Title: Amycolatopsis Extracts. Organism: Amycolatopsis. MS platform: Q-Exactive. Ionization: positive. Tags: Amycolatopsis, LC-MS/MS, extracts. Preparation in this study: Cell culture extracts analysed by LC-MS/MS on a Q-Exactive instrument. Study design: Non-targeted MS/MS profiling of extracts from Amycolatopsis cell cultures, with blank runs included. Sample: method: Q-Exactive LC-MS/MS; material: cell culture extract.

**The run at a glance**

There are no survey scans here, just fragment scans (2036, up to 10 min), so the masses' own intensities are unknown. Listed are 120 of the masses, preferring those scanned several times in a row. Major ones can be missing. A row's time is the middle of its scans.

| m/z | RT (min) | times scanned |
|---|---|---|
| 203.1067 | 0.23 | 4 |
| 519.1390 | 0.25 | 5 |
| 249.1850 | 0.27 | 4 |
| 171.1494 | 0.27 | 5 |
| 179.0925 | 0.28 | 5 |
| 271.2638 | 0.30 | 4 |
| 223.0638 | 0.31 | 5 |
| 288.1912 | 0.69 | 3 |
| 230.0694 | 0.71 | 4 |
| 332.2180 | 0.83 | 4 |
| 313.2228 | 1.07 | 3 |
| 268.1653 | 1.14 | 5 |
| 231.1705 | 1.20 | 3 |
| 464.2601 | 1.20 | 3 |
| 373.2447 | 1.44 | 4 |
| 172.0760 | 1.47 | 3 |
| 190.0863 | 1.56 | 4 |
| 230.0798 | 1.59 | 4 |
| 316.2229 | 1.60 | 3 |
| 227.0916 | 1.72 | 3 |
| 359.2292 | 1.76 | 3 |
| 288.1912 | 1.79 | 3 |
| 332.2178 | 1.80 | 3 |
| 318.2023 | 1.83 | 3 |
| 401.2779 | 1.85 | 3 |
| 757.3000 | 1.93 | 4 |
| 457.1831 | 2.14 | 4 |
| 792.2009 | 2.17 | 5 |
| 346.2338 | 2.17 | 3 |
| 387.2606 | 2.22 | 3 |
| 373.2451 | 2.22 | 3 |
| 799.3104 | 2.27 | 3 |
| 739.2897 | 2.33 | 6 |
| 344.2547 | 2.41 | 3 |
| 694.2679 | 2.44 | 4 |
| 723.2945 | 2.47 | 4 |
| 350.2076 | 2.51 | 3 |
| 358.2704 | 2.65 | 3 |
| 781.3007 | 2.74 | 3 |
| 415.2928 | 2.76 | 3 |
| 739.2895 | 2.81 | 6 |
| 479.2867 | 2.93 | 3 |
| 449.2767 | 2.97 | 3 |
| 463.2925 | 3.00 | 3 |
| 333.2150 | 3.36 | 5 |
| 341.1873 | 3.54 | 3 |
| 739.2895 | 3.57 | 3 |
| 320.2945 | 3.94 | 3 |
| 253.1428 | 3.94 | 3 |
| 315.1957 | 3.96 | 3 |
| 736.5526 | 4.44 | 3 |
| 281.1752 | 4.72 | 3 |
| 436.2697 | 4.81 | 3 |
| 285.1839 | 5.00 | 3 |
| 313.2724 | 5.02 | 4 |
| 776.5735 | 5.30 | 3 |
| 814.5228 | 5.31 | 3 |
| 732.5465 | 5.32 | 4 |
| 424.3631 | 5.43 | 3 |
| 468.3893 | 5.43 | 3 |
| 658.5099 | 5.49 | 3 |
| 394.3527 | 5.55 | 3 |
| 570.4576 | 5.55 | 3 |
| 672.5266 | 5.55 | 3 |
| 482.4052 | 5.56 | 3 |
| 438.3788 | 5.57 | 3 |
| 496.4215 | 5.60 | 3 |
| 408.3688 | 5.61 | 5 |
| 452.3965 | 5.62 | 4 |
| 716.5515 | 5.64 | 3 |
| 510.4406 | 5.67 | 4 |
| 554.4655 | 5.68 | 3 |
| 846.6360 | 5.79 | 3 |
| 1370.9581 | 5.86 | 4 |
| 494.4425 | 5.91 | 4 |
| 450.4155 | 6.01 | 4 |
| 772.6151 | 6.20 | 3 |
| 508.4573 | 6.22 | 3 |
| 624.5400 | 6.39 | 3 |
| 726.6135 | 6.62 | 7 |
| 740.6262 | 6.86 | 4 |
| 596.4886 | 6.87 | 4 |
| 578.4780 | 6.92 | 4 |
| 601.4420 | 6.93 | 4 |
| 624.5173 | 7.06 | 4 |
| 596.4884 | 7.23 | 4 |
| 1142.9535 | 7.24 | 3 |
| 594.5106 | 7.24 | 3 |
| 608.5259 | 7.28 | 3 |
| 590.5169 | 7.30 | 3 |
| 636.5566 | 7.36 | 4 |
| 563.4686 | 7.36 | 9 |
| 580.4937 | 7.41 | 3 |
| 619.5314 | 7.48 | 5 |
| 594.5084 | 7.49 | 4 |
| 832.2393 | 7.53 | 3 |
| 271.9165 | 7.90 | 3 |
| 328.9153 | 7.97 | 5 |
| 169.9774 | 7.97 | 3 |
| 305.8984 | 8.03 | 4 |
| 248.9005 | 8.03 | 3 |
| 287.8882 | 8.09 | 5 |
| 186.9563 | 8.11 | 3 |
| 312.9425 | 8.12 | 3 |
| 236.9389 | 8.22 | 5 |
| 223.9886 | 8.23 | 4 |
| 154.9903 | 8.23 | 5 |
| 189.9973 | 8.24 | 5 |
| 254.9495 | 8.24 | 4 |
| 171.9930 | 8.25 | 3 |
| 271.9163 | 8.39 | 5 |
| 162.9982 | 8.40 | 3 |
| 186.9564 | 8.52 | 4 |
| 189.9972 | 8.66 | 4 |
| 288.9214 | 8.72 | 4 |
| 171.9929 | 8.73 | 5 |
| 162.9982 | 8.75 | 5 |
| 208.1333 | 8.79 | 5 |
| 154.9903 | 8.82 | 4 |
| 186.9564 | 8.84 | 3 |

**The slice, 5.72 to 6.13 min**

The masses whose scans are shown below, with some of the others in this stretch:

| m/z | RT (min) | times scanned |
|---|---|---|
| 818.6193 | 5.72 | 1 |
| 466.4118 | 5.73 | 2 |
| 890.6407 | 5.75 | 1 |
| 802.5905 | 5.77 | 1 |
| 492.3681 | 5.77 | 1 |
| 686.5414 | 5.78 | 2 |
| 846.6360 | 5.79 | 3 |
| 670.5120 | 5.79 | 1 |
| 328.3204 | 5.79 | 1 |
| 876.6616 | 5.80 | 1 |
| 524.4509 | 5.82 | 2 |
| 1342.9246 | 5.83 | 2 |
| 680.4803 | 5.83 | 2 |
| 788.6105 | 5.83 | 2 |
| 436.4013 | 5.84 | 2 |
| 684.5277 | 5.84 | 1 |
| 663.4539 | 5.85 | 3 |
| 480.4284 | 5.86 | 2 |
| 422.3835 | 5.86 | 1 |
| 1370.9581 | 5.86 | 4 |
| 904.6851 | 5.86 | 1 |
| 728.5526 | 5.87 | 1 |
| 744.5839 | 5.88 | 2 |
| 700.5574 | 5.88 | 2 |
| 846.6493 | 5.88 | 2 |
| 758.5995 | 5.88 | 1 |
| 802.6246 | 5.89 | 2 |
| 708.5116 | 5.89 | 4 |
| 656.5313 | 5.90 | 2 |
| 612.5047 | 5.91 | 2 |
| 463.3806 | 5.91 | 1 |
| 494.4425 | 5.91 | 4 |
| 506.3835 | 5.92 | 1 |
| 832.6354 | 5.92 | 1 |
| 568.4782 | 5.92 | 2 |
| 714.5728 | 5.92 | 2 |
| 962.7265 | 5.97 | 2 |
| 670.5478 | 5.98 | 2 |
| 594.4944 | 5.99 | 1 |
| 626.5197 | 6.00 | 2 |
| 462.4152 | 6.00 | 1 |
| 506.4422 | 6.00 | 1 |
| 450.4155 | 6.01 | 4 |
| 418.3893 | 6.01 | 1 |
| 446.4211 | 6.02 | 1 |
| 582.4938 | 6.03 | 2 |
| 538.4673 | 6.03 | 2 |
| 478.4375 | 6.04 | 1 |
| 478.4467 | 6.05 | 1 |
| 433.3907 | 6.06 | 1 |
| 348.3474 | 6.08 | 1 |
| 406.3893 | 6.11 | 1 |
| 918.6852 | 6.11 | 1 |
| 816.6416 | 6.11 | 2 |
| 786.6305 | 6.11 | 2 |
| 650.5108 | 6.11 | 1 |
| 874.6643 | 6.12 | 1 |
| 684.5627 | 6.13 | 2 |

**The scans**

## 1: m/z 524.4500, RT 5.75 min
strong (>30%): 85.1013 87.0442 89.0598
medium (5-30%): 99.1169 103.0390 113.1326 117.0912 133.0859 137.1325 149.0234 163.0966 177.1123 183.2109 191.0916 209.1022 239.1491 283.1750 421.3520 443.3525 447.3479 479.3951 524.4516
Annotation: Tentatively CCCCCCCCCCCCCCCCOCCOCCOCCOCCOCCOCCO or a related isomer (C28H58O7, [M+NH4]+). (p = 0.51). Class: Organooxygen compounds.
Candidates for C28H58O7 [M+NH4]+, with the chance of each:
  CCCCCCCCCCCCCCCCOCCOCCOCCOCCOCCOCCO: 29%
  none of these: 71%

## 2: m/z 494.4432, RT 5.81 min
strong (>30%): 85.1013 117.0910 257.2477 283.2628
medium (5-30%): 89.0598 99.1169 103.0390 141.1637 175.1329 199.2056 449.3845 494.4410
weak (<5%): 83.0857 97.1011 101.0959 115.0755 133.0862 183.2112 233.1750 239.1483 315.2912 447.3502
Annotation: Precursor loses C2H7N to 449.3845. Best ion formula, uncertain: C27H60NO6+. A better scan would help confirm this. (p = 0.70).
Candidates for C27H56O6 [M+NH4]+, with the chance of each:
  CCCCCCCCCCCCCCCCCOCCOCCOCCOCCOCCO: 8%
  CCCCCCCCCCCCCOCCOCCOCCOCCOCCOCCCC: 5%
  none of these: 87%

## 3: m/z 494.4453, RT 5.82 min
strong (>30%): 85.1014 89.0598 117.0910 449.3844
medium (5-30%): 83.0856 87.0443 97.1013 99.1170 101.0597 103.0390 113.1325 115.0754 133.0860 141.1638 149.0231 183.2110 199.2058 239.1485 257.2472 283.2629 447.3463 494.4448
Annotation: Low-mass fragments fit 103.0390 C4H7O3+, 99.1170 C7H15+, 89.0598 C4H9O2+, 85.1014 C6H13+, 83.0856 C6H11+. Possible markers: 89.0598 (polyethylene glycol unit).

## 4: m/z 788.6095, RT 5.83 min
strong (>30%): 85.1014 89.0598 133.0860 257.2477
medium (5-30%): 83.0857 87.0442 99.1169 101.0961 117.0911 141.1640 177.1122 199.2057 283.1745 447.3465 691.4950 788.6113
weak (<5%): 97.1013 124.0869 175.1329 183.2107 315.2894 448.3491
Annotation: Ion C40H86NO13+, likely [M+NH4]+ of C40H82O13; structure open. (p = 0.73).
Candidates for C40H82O13 [M+NH4]+, with the chance of each:
  CCCCCCCCCCOCC(C)OCC(C)OCC(C)OCC(C)OCC(C)OCC(C)OCCOCCOCCOCCOCCOCCO (in silico): 22%
  none of these: 78%

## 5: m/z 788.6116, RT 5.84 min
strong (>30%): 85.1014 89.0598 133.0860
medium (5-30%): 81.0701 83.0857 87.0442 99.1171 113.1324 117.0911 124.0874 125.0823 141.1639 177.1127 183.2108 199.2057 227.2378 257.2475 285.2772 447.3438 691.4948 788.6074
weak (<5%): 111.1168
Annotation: Ion C40H86NO13+, likely [M+NH4]+ of C40H82O13; structure open. (p = 0.72).
Candidates for C40H82O13 [M+NH4]+, with the chance of each:
  CCCCCCCCCCOCC(C)OCC(C)OCC(C)OCC(C)OCC(C)OCC(C)OCCOCCOCCOCCOCCOCCO (in silico): 22%
  none of these: 78%

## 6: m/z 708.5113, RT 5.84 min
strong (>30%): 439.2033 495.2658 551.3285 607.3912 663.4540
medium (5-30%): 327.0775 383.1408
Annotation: Precursor loses C2H7N to 663.4540. Formula candidates: C44H71NO4P+ 0.11.

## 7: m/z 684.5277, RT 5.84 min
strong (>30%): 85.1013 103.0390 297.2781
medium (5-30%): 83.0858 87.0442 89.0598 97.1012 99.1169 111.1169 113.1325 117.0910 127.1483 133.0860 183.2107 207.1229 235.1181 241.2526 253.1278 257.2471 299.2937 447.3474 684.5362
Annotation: Ion C35H74NO11+, likely [M+NH4]+ of C35H70O11; structure open. (p = 0.98). Class: Carboxylic acids and derivatives.
Candidates for C35H70O11 [M+NH4]+, with the chance of each:
  CCCCCCCCCCCCCOCC(C)OCC(C)OCC(C)OCC(C)OCCOCCOCCOCCOCC(=O)O (in silico): 16%
  none of these: 84%

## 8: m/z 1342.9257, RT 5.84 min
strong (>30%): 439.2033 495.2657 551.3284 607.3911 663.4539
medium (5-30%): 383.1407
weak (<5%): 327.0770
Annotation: Composition C84H130NO8P2+; not identified further. Another ion of the same compound would help confirm this. Some main peaks are unassigned, so the spectrum may be mixed.

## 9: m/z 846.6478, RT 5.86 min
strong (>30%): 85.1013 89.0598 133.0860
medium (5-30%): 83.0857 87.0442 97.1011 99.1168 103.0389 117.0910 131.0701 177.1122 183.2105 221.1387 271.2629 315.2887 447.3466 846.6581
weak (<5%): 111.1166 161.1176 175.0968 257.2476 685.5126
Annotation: Ion C43H92NO14+, likely [M+NH4]+ of C43H88O14; structure open. (p = 0.89) Class: Organooxygen compounds.

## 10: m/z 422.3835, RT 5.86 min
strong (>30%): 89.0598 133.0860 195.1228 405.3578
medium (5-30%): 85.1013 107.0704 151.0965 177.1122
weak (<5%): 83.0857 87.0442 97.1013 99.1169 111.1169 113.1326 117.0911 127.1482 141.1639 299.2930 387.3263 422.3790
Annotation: Precursor loses NH3 to 405.3578. Tentatively 2-[2-[2-(2-pentadecoxyethoxy)ethoxy]ethoxy]ethanol, CCCCCCCCCCCCCCCOCCOCCOCCOCCO or a related isomer (C23H48O5, [M+NH4]+). (p = 0.52) Class: Organooxygen compounds.

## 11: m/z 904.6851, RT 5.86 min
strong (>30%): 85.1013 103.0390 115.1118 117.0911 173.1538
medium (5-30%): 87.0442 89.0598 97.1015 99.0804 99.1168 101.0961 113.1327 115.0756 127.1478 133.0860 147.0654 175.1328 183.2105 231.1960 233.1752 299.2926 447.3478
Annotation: Best ion formula, uncertain: C46H96NO15+. What was isolated is the M+2 isotope of that ion. (p = 0.54)

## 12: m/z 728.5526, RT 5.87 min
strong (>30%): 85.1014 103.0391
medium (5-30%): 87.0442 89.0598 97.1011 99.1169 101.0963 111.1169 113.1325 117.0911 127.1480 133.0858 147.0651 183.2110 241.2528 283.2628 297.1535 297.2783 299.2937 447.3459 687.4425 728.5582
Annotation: Ion C37H78NO12+, likely [M+NH4]+ of C37H74O12; structure open. (p = 0.98).
Candidates for C37H74O12 [M+NH4]+, with the chance of each:
  CCCCCCCCCCCCCOCC(C)OCC(C)OCC(C)OCC(C)OCCOCCOCCOCCOCCOCC(=O)O (in silico): 10%
  CCCCCCCCCCCCCOCCOCCOCCOCCOCCOCCOCCOCCOCCOCC(=O)OC(C)(C)C: 4%
  none of these: 86%

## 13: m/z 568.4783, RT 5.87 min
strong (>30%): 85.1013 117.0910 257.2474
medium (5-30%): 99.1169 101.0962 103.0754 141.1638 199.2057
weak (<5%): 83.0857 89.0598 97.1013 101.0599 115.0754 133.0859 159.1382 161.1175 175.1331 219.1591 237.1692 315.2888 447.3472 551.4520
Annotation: Tentatively CCCCCCCCCCCCOCC(C)OCC(C)OCC(C)OCC(C)OCCOCCOCCO or a related isomer (C30H62O8, [M+NH4]+). (p = 0.51) Class: Organooxygen compounds.

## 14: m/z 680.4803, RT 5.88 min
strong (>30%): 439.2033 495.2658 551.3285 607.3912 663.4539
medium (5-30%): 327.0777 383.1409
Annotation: Precursor loses NH3 to 663.4539. Likely Tris(2,4-di-tert-butylphenyl)phosphate, CC(C)(C)c1ccc(OP(=O)(Oc2ccc(C(C)(C)C)cc2C(C)(C)C)Oc2ccc(C(C)(C)C)cc2C(C)(C)C)c(C(C)(C)C)c1 (C42H63O4P, [M+NH4]+). (p = 0.84). Class: Organic phosphoric acids and derivatives.
Candidates for C42H63O4P [M+NH4]+, with the chance of each:
  Tris(2,4-di-tert-butylphenyl)phosphate, CC(C)(C)c1ccc(OP(=O)(Oc2ccc(C(C)(C)C)cc2C(C)(C)C)Oc2ccc(C(C)(C)C)cc2C(C)(C)C)c(C(C)(C)C)c1: 84%
  none of these: 16%

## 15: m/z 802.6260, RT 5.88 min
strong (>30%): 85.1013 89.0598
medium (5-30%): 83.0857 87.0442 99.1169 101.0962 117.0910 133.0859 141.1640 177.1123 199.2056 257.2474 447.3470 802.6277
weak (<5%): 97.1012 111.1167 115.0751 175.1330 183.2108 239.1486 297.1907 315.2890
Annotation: Ion C41H88NO13+, likely [M+NH4]+ of C41H84O13; structure open. (p = 0.88).
Candidates for C41H84O13 [M+NH4]+, with the chance of each:
  CCCCCCCCCCOCC(C)OCC(C)OCC(C)OCC(C)OCC(C)OCC(C)OCC(C)OCCOCCOCCOCCOCCO (in silico): 19%
  none of these: 81%

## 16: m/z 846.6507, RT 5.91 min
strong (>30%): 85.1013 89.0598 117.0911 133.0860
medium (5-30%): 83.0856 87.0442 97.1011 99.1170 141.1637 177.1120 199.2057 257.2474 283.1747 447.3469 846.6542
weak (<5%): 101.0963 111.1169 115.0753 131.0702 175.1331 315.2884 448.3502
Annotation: Ion C43H92NO14+, likely [M+NH4]+ of C43H88O14; structure open. (p = 0.88) Class: Organooxygen compounds.

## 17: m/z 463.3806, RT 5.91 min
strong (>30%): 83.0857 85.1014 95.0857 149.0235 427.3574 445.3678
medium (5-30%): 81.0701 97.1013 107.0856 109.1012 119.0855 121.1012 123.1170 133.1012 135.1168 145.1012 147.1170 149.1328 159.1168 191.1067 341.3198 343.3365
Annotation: Composition C29H51O4+; not identified further. Another ion of the same compound would help confirm this. (p = 0.95)

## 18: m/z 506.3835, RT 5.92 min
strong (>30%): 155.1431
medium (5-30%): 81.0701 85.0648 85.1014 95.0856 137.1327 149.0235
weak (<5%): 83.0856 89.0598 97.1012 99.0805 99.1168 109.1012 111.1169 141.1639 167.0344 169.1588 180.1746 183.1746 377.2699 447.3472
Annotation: Composition C30H52NO5+; not identified further. (p = 0.98)

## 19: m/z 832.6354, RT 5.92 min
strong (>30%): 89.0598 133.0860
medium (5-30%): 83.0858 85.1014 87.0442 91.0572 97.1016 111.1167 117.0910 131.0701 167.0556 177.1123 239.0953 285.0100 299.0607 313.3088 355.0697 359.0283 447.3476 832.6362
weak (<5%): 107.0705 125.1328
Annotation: Ion C42H90NO14+, likely [M+NH4]+ of C42H86O14; structure open. (p = 0.93) Class: Organooxygen compounds.

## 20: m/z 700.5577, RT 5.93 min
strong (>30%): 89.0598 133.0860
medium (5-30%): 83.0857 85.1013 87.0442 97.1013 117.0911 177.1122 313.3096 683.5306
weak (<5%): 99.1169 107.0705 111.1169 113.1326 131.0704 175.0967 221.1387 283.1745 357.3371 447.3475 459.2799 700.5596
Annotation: Tentatively CCCCCCCCCCCCCCCCOCCOCCOCCOCCOCCOCCOCCOCCOCCOCCO or a related isomer (C36H74O11, [M+NH4]+). (p = 0.51) Class: Organooxygen compounds.

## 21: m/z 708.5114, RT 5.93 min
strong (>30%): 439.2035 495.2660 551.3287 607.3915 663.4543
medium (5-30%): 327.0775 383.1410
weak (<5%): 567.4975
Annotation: Precursor loses C2H7N to 663.4543. Formula candidates: C44H71NO4P+ 0.10.

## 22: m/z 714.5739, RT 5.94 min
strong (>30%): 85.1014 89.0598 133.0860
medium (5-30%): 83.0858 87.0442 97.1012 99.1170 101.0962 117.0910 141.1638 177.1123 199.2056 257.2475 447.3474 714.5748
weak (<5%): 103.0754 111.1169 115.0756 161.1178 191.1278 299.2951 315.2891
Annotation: Ion C37H80NO11+, likely [M+NH4]+ of C37H76O11; structure open. (p = 0.84) Class: Organooxygen compounds. A better scan would help confirm this.

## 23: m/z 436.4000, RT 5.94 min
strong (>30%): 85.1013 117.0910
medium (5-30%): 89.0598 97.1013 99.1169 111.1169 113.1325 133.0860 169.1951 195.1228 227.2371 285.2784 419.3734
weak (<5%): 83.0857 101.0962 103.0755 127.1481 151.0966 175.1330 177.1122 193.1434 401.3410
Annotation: Ion C24H54NO5+, likely [M+NH4]+ of C24H50O5; structure open. (p = 0.97). Class: Organooxygen compounds.
Candidates for C24H50O5 [M+NH4]+, with the chance of each:
  2-[2-[2-(2-hexadecoxyethoxy)ethoxy]ethoxy]ethanol, CCCCCCCCCCCCCCCCOCCOCCOCCOCCO: 43%
  CCCCCCCCCCCCOCC(C)OCC(C)OCC(C)OCC(C)O: 8%
  CCCCCCCCCCCCCCCOCC(C)OCCOCCOCCO (in silico): 3%
  none of these: 46%

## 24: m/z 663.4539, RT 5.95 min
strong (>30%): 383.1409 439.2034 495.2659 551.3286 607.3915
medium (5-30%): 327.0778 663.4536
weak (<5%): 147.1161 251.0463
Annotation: Appears at about the same time as scan 14, and together they fit one molecule, C42H63O4P, as [M+NH4]+ there and [M+H]+ here. Neutral formula C42H63O4P ([M+H]+); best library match Tris(2,4-di-tert-butylphenyl)phosphate, SMILES CC(C)(C)c1ccc(OP(=O)(Oc2ccc(C(C)(C)C)cc2C(C)(C)C)Oc2ccc(C(C)(C)C)cc2C(C)(C)C)c(C(C)(C)C)c1. Compound class: Organic acids and derivatives > Organic phosphoric acids and derivatives.

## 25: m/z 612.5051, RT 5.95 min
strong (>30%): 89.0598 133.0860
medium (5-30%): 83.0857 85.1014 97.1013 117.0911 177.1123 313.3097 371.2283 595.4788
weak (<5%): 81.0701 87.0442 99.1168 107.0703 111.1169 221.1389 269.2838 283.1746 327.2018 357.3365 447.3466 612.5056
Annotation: Precursor loses NH3 to 595.4788. Tentatively CCCCCCCCCCCCCCCCOCCOCCOCCOCCOCCOCCOCCOCCO or a related isomer (C32H66O9, [M+NH4]+). (p = 0.54) Class: Organooxygen compounds.

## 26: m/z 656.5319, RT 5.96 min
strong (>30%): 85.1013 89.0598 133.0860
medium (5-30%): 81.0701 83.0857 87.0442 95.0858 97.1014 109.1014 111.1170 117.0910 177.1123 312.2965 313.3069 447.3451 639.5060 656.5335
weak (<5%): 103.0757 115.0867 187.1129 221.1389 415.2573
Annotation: Tentatively CCCCCCCCCCCCCCCCOCCOCCOCCOCCOCCOCCOCCOCCOCCO or a related isomer (C34H70O10, [M+NH4]+). (p = 0.65) Class: Organooxygen compounds.

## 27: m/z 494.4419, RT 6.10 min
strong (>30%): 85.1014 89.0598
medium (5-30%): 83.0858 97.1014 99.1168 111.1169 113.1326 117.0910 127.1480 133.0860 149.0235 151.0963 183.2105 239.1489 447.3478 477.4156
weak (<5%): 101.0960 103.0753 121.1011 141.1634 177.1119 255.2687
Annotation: Precursor loses NH3 to 477.4156. Tentatively CCCCCCCCCCCCCCCCCOCCOCCOCCOCCOCCO or a related isomer (C27H56O6, [M+NH4]+). (p = 0.51). Class: Organooxygen compounds.
Candidates for C27H56O6 [M+NH4]+, with the chance of each:
  CCCCCCCCCCCCCCCCCOCCOCCOCCOCCOCCO: 12%
  CCCCCCCCCCCCCOCCOCCOCCOCCOCCOCCCC: 8%
  none of these: 80%

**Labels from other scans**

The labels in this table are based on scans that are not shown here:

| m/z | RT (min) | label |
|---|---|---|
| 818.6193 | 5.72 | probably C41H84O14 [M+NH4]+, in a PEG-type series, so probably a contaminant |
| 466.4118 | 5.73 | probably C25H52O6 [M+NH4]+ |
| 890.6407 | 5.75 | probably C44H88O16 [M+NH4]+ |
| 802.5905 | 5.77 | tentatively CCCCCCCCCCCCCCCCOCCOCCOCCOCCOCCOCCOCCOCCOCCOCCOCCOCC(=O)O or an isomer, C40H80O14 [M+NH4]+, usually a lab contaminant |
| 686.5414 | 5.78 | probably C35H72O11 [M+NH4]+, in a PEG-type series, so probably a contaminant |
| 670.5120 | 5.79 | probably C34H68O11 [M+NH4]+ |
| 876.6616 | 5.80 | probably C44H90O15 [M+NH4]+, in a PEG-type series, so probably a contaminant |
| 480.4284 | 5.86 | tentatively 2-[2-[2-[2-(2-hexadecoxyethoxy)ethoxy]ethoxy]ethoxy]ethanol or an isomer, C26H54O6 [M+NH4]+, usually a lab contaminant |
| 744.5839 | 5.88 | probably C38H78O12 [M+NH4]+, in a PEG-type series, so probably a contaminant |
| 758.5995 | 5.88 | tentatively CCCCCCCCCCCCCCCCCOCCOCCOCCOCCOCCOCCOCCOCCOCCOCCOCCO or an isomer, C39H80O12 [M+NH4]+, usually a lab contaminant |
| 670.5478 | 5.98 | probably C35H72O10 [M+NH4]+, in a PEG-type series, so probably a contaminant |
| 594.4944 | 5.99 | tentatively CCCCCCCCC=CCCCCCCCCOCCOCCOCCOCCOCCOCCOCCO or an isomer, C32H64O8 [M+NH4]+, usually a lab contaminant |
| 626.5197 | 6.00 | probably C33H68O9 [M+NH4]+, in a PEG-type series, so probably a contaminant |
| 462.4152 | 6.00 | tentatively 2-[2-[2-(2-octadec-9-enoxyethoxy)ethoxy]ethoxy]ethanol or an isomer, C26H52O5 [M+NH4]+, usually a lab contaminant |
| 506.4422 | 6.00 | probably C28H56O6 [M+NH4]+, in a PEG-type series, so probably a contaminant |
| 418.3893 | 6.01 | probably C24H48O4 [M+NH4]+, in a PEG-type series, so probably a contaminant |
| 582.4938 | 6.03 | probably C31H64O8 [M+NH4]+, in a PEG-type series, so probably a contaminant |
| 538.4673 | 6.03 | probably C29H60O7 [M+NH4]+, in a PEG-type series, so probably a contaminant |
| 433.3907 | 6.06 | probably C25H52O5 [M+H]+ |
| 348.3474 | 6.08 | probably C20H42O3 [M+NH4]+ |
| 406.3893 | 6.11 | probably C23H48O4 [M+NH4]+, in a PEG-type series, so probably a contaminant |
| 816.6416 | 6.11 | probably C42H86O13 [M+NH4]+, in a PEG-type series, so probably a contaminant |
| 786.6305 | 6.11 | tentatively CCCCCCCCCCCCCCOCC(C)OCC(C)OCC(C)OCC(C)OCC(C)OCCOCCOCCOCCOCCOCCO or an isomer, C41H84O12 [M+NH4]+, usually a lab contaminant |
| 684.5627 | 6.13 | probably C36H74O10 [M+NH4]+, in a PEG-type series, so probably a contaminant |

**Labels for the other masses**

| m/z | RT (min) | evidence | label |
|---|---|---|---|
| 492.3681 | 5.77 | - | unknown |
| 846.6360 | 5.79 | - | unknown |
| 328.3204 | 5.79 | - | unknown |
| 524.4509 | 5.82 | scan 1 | tentatively CCCCCCCCCCCCCCCCOCCOCCOCCOCCOCCOCCO or an isomer, C28H58O7 [M+NH4]+, usually a lab contaminant |
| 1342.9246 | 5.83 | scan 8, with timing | probably [2M+NH4]+ of the molecule that gives 663.4539 (putatively Tris(2,4-di-tert-butylphenyl)phosphate), usually a lab contaminant |
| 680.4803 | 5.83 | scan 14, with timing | probably [M+NH4]+ of the molecule that gives 663.4539 (putatively Tris(2,4-di-tert-butylphenyl)phosphate), usually a lab contaminant |
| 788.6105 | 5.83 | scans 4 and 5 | probably C40H82O13 [M+NH4]+, in a PEG-type series, so probably a contaminant |
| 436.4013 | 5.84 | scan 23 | probably C24H50O5 [M+NH4]+ |
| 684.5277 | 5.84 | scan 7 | probably C35H70O11 [M+NH4]+ |
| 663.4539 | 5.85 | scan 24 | putatively Tris(2,4-di-tert-butylphenyl)phosphate, C42H63O4P [M+H]+, usually a lab contaminant |
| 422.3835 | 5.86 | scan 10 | tentatively 2-[2-[2-(2-pentadecoxyethoxy)ethoxy]ethoxy]ethanol or an isomer, C23H48O5 [M+NH4]+, usually a lab contaminant |
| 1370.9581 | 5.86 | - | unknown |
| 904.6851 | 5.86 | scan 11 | perhaps an isotope peak of C46H96NO15+ |
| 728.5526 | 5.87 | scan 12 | probably C37H74O12 [M+NH4]+ |
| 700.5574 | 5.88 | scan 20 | tentatively CCCCCCCCCCCCCCCCOCCOCCOCCOCCOCCOCCOCCOCCOCCOCCO or an isomer, C36H74O11 [M+NH4]+, usually a lab contaminant |
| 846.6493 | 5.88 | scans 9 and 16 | probably C43H88O14 [M+NH4]+, in a PEG-type series, so probably a contaminant |
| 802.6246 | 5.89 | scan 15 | probably C41H84O13 [M+NH4]+, in a PEG-type series, so probably a contaminant |
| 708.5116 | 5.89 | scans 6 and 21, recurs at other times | unknown (perhaps background, or a peak's tail) |
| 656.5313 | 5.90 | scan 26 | tentatively CCCCCCCCCCCCCCCCOCCOCCOCCOCCOCCOCCOCCOCCOCCO or an isomer, C34H70O10 [M+NH4]+, usually a lab contaminant |
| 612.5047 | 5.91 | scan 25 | tentatively CCCCCCCCCCCCCCCCOCCOCCOCCOCCOCCOCCOCCOCCO or an isomer, C32H66O9 [M+NH4]+, usually a lab contaminant |
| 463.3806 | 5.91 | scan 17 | probably C29H51O4+ |
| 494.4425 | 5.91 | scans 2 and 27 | tentatively CCCCCCCCCCCCCCCCCOCCOCCOCCOCCOCCO or an isomer, C27H56O6 [M+NH4]+, usually a lab contaminant |
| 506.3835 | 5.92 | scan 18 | C30H52NO5+ |
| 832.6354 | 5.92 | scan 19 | probably C42H86O14 [M+NH4]+, in a PEG-type series, so probably a contaminant |
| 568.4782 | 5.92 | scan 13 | tentatively CCCCCCCCCCCCOCC(C)OCC(C)OCC(C)OCC(C)OCCOCCOCCO or an isomer, C30H62O8 [M+NH4]+, usually a lab contaminant |
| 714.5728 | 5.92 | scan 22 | probably C37H76O11 [M+NH4]+, in a PEG-type series, so probably a contaminant |
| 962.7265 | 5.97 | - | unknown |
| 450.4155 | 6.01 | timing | probably [M+NH4]+ of the molecule that gives 433.3907 (C25H52O5) |
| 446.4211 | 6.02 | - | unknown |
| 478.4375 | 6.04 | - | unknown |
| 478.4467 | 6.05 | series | probably an ethoxylated polymer, in a series 44.026 Da apart in neutral mass |
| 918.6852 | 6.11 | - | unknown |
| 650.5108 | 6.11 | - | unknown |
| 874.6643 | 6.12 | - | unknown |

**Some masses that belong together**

- At 5.85 min, 3 masses probably come from one molecule, putatively Tris(2,4-di-tert-butylphenyl)phosphate (C42H63O4P), usually a lab contaminant: 663.4539 [M+H]+, 680.4803 [M+NH4]+ and 1342.9246 [2M+NH4]+.
- At 6.06 min, 2 masses probably come from one molecule, C25H52O5: 433.3907 [M+H]+ and 450.4155 [M+NH4]+.